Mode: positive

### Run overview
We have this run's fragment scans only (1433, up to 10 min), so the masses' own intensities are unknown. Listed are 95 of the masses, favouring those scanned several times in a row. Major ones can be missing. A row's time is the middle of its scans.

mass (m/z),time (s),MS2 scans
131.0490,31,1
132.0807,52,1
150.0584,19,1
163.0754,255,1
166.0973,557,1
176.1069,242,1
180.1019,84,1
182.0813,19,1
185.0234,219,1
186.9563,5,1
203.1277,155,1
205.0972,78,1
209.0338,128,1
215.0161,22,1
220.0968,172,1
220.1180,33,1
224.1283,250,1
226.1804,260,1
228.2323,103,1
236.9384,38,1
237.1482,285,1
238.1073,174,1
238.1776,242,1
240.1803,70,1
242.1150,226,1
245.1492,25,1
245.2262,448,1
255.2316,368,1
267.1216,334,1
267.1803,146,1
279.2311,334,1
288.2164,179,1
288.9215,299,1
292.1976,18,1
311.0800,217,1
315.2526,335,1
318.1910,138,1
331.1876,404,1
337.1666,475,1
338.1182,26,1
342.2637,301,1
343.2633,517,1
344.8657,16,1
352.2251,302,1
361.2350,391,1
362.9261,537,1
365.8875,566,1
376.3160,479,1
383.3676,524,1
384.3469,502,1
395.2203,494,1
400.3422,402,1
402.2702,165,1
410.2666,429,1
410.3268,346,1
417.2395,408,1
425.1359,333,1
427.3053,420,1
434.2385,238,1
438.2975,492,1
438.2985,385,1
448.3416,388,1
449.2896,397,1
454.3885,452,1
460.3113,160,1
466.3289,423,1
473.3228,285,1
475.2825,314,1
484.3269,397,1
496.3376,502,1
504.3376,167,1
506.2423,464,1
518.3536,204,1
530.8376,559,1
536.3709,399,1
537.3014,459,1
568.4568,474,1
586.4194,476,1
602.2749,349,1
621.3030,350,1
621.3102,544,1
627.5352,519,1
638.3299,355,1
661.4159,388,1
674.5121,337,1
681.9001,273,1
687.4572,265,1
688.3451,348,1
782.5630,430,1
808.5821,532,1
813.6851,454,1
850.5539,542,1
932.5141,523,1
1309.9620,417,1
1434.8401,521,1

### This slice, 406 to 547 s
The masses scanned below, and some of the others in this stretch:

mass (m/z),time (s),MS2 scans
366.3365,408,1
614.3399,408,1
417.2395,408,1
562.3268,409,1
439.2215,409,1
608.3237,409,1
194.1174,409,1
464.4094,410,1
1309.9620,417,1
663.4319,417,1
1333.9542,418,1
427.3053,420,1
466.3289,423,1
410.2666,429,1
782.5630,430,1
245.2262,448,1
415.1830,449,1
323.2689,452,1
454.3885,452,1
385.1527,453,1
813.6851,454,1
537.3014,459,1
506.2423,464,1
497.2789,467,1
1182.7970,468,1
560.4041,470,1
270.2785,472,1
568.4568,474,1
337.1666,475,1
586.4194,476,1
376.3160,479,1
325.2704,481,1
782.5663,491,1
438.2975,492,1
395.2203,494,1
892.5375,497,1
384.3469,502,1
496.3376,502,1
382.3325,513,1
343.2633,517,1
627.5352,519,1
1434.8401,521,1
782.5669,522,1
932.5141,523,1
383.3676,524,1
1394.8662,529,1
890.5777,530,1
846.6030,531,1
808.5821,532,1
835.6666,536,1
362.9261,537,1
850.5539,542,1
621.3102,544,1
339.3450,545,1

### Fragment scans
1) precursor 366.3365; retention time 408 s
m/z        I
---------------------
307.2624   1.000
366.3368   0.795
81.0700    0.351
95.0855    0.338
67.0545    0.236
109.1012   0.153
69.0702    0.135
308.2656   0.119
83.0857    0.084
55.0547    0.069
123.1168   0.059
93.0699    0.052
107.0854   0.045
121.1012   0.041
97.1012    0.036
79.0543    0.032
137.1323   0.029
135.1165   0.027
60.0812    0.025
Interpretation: A weak lead: FA 18:2 ester of choline, C23H44NO2, [M]+. Estimated probability 0.65.
Peak formulas, by exact mass:
- 366.3368 precursor
- 307.2624 C20H35O2+ (C3H9N lost)
- 123.1168 C9H15+
- 121.1012 C9H13+
- 109.1012 C8H13+
- 107.0854 C8H11+
- 95.0855 C7H11+
- 93.0699 C7H9+
- 83.0857 C6H11+
- 81.0700 C6H9+
- 69.0702 C5H9+
- 67.0545 C5H7+
- 55.0547 C4H7+

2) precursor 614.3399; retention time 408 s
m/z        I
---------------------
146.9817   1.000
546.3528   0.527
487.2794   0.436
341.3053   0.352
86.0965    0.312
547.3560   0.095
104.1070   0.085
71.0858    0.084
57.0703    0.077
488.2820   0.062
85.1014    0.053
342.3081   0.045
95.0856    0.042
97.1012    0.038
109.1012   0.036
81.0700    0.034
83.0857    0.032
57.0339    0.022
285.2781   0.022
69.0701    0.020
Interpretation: By mass alone: 104.1070 C5H14NO+, 86.0965 C5H12N+, 85.1014 C6H13+, 71.0858 C5H11+, 57.0703 C4H9+. Often a marker: 86.0965 (leucine or isoleucine immonium); isomers are possible. Formula: undetermined. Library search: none.

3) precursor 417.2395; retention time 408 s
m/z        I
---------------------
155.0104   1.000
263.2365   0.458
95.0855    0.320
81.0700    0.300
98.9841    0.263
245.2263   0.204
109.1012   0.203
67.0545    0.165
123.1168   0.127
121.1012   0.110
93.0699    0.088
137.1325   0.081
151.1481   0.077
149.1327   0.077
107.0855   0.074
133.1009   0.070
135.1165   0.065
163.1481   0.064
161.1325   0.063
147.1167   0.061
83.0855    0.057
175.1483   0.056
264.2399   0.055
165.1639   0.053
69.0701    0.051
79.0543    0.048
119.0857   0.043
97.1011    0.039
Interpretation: Tentative composition C21H38O6P+. Estimated probability 0.64.
Ranked candidates for C21H37O6P [M+H]+:
- 0.43 CPA(18:2(9Z,12Z)/0:0), CCCCCC=CCC=CCCCCCCCC(=O)OCC1COP(=O)(O)O1
- 0.57 none of these
Peak formulas, by exact mass:
- 263.2365 C18H31O+
- 245.2263 C18H29+
- 175.1483 C13H19+
- 165.1639 C12H21+
- 163.1481 C12H19+
- 161.1325 C12H17+
- 155.0104 C3H8O5P+
- 151.1481 C11H19+
- 149.1327 C11H17+
- 147.1167 C11H15+
- 137.1325 C10H17+
- 135.1165 C10H15+
- 133.1009 C10H13+
- 123.1168 C9H15+
- 121.1012 C9H13+
- 119.0857 C9H11+
- 109.1012 C8H13+
- 107.0855 C8H11+
- 98.9841 H4O4P+
- 95.0855 C7H11+
- 93.0699 C7H9+
- 83.0855 C6H11+
- 81.0700 C6H9+
- 79.0543 C6H7+
- 69.0701 C5H9+
- 67.0545 C5H7+

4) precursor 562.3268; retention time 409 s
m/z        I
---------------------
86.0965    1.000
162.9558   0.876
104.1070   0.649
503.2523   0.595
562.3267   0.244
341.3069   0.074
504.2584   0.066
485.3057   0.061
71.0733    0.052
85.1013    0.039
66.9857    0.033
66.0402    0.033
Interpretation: Probably LPC 18:0, C26H54NO7P, as [M+K]+. Estimated probability 0.77.
Peak formulas, by exact mass:
- 562.3267 precursor
- 503.2523 C23H45KO7P+ (C3H9N lost)
- 162.9558 C2H5KO4P+
- 104.1070 C5H14NO+
- 86.0965 C5H12N+

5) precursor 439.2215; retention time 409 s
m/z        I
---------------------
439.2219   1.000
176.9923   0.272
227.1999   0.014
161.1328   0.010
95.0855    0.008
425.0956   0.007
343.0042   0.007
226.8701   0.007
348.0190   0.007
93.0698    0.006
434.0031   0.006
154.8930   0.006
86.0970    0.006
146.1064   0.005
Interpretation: Tentative composition C21H37NaO6P+. Estimated probability 0.55.
Ranked candidates for C21H37O6P [M+Na]+:
- 0.39 CPA(18:2(9Z,12Z)/0:0), CCCCCC=CCC=CCCCCCCCC(=O)OCC1COP(=O)(O)O1
- 0.04 CC=CCC=CCC=CCCCCCCCCC1OCC(COP(=O)(O)O)O1
- 0.57 none of these
Peak formulas, by exact mass:
- 439.2219 precursor
- 227.1999 C14H27O2+
- 176.9923 C3H7NaO5P+

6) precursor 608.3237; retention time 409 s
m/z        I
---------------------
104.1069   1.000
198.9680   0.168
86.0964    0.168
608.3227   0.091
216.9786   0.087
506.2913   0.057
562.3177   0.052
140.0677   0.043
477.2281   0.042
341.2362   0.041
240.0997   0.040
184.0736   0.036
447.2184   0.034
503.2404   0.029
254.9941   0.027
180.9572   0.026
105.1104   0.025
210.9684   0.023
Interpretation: By mass alone: 104.1069 C5H14NO+, 86.0964 C5H12N+. Often a marker: 104.1069 (choline); isomers are possible. Formula: undetermined. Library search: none.

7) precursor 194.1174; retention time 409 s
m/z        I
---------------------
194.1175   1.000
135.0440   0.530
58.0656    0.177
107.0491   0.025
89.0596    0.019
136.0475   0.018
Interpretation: [M]+ of C11H16NO2; best candidate, uncertain: (4-carboxyphenyl)methyl-trimethylazanium, C[N+](C)(C)Cc1ccc(C(=O)O)cc1. Estimated probability 0.58.
Ranked candidates for C11H16NO2 [M]+:
- 0.58 (4-carboxyphenyl)methyl-trimethylazanium, C[N+](C)(C)Cc1ccc(C(=O)O)cc1
- 0.06 (3-carboxyphenyl)methyl-trimethylazanium, C[N+](C)(C)Cc1cccc(C(=O)O)c1
- 0.36 none of these
Peak formulas, by exact mass:
- 194.1175 precursor
- 135.0440 C8H7O2+ (C3H9N lost)
- 107.0491 C7H7O+ (C4H9NO lost)
- 58.0656 C3H8N+

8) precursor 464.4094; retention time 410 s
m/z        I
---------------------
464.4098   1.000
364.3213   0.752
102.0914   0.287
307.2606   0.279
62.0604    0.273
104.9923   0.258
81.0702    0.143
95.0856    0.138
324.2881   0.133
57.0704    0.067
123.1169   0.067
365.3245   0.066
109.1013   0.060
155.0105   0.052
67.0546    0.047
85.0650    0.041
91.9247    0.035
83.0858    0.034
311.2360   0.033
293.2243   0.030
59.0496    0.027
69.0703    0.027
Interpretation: C29H54NO3+; most likely C29H53NO3 as [M+H]+. No structure assigned. Estimated probability 0.81.
Ranked candidates for C29H53NO3 [M+H]+:
- 0.20 CCCCCC=CCC=CCCCCCCCC(=O)OCCN1C(C)(C)CC(O)CC1(C)C (in silico)
- 0.80 none of these
Peak formulas, by exact mass:
- 464.4098 precursor
- 364.3213 C23H42NO2+
- 123.1169 C9H15+
- 109.1013 C8H13+
- 102.0914 C5H12NO+
- 95.0856 C7H11+
- 85.0650 C5H9O+
- 83.0858 C6H11+
- 81.0702 C6H9+
- 67.0546 C5H7+
- 62.0604 C2H8NO+
- 57.0704 C4H9+

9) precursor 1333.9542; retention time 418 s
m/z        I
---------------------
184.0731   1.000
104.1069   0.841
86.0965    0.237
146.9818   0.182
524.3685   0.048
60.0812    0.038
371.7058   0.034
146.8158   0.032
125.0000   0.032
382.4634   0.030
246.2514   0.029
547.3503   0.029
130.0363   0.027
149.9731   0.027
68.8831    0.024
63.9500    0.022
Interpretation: By mass alone: 104.1069 C5H14NO+, 86.0965 C5H12N+. Often a marker: 104.1069 (choline); isomers are possible. Formula: undetermined. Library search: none.

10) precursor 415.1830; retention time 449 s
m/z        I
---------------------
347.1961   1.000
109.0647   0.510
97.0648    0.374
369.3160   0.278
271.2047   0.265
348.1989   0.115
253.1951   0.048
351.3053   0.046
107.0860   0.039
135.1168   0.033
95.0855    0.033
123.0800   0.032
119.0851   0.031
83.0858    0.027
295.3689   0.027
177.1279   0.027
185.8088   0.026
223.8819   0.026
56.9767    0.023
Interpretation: By mass alone: 109.0647 C7H9O+, 97.0648 C6H9O+. Formula: undetermined. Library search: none.

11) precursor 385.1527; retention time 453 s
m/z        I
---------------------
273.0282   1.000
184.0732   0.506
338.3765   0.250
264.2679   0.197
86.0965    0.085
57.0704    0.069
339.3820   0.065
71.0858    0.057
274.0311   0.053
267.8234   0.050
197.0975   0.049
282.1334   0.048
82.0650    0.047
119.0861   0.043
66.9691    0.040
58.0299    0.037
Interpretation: By mass alone: 86.0965 C5H12N+, 71.0858 C5H11+, 57.0704 C4H9+. Formula: undetermined. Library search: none.

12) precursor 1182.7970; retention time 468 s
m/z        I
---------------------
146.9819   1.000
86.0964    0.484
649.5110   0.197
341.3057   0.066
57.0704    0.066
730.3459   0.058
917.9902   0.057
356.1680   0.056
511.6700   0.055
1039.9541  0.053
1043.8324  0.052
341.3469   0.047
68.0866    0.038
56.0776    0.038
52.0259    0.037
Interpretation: By mass alone: 86.0964 C5H12N+, 57.0704 C4H9+. Often a marker: 86.0964 (leucine or isoleucine immonium); isomers are possible. Formula: undetermined. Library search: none.

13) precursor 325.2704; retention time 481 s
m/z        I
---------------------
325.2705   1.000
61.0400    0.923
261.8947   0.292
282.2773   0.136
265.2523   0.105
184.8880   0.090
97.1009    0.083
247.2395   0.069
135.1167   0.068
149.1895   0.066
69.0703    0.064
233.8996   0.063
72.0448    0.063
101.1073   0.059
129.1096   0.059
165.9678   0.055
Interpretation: By mass alone: 101.1073 C5H13N2+, 97.1009 C7H13+, 72.0448 C3H6NO+, 69.0703 C5H9+. Formula: undetermined. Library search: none.

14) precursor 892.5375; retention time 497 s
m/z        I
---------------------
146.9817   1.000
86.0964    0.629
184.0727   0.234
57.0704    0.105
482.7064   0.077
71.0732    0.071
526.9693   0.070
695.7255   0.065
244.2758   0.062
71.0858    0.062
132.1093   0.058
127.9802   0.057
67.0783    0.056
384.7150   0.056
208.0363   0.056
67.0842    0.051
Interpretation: By mass alone: 86.0964 C5H12N+, 71.0858 C5H11+, 57.0704 C4H9+. Formula: undetermined. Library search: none.

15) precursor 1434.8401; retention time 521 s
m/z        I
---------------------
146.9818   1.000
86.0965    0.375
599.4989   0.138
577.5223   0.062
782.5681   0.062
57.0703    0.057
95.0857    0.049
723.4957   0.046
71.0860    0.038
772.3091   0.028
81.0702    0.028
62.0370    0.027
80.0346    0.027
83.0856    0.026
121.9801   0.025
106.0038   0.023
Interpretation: By mass alone: 86.0965 C5H12N+, 57.0703 C4H9+. Often a marker: 86.0965 (leucine or isoleucine immonium); isomers are possible. Formula: undetermined. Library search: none.

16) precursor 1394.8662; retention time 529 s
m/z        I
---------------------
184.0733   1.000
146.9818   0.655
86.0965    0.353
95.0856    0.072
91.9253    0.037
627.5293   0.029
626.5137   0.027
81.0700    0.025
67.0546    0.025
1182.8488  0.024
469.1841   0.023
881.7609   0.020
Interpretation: By mass alone: 95.0856 C7H11+, 86.0965 C5H12N+. Formula: undetermined. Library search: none.

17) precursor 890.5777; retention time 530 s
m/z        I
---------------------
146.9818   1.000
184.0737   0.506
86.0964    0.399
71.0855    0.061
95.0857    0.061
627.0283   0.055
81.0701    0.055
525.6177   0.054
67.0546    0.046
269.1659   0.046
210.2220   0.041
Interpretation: By mass alone: 95.0857 C7H11+, 86.0964 C5H12N+, 81.0701 C6H9+, 71.0855 C5H11+. Formula: undetermined. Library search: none.

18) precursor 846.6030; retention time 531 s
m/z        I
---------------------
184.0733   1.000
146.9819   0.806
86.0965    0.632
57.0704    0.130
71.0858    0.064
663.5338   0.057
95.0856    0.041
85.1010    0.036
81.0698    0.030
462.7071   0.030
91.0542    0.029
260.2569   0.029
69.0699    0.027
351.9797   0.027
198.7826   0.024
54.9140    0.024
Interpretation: By mass alone: 86.0965 C5H12N+, 71.0858 C5H11+, 57.0704 C4H9+. Formula: undetermined. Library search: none.

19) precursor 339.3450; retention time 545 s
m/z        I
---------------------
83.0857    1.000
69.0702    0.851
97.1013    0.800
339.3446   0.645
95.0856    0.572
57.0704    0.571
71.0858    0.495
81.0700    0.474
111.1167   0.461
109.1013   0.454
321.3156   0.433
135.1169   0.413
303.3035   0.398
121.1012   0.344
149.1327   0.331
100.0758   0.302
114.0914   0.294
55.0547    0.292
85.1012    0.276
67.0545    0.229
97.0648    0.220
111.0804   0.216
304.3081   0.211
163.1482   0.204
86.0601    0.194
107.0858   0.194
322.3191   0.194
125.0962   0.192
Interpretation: A weak lead: FA 22:1 amide, C22H43NO, [M+H]+. What was isolated is the M+1 isotope of that ion. Estimated probability 0.91.

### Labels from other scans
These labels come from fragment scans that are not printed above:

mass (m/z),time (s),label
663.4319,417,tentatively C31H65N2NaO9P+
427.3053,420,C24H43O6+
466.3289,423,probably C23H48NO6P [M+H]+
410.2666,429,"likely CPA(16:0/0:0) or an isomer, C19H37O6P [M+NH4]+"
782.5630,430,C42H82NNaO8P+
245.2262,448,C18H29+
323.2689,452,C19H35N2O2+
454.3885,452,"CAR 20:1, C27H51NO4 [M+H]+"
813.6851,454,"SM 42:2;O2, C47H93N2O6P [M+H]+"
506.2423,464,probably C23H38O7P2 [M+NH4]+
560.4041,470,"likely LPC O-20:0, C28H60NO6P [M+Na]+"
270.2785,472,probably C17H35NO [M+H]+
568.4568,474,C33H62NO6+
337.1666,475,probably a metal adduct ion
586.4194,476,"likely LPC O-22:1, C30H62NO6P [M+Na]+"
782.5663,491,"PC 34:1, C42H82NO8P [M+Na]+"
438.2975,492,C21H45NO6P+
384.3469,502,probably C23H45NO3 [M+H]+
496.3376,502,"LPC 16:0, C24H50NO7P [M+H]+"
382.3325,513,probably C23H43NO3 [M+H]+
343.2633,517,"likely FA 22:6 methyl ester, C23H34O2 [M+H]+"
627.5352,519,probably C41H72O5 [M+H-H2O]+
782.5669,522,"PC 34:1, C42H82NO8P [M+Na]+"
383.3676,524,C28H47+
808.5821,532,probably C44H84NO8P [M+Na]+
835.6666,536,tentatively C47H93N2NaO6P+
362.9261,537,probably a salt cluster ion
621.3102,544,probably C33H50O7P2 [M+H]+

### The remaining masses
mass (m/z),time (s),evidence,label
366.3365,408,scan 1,"tentatively FA 18:2 ester of choline, C23H44NO2 [M]+"
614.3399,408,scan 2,not assigned
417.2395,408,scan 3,tentatively C21H38O6P+
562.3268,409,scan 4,"likely LPC 18:0, C26H54NO7P [M+K]+"
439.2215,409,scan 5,tentatively C21H37NaO6P+
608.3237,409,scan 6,not assigned
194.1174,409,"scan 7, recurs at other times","tentatively (4-carboxyphenyl)methyl-trimethylazanium, C11H16NO2 [M]+, usually a lab contaminant (perhaps background, or a peak's tail)"
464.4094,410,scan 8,probably C29H53NO3 [M+H]+
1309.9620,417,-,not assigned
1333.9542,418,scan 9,not assigned
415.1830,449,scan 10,not assigned
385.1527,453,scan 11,not assigned
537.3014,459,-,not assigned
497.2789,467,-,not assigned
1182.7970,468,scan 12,not assigned
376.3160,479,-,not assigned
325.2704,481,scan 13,not assigned
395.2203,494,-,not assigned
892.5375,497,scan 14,not assigned
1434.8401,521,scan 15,not assigned
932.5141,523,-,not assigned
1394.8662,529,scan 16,not assigned
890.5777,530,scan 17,not assigned
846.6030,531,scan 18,not assigned
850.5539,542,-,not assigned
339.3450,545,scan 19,perhaps an isotope peak of C22H44NO+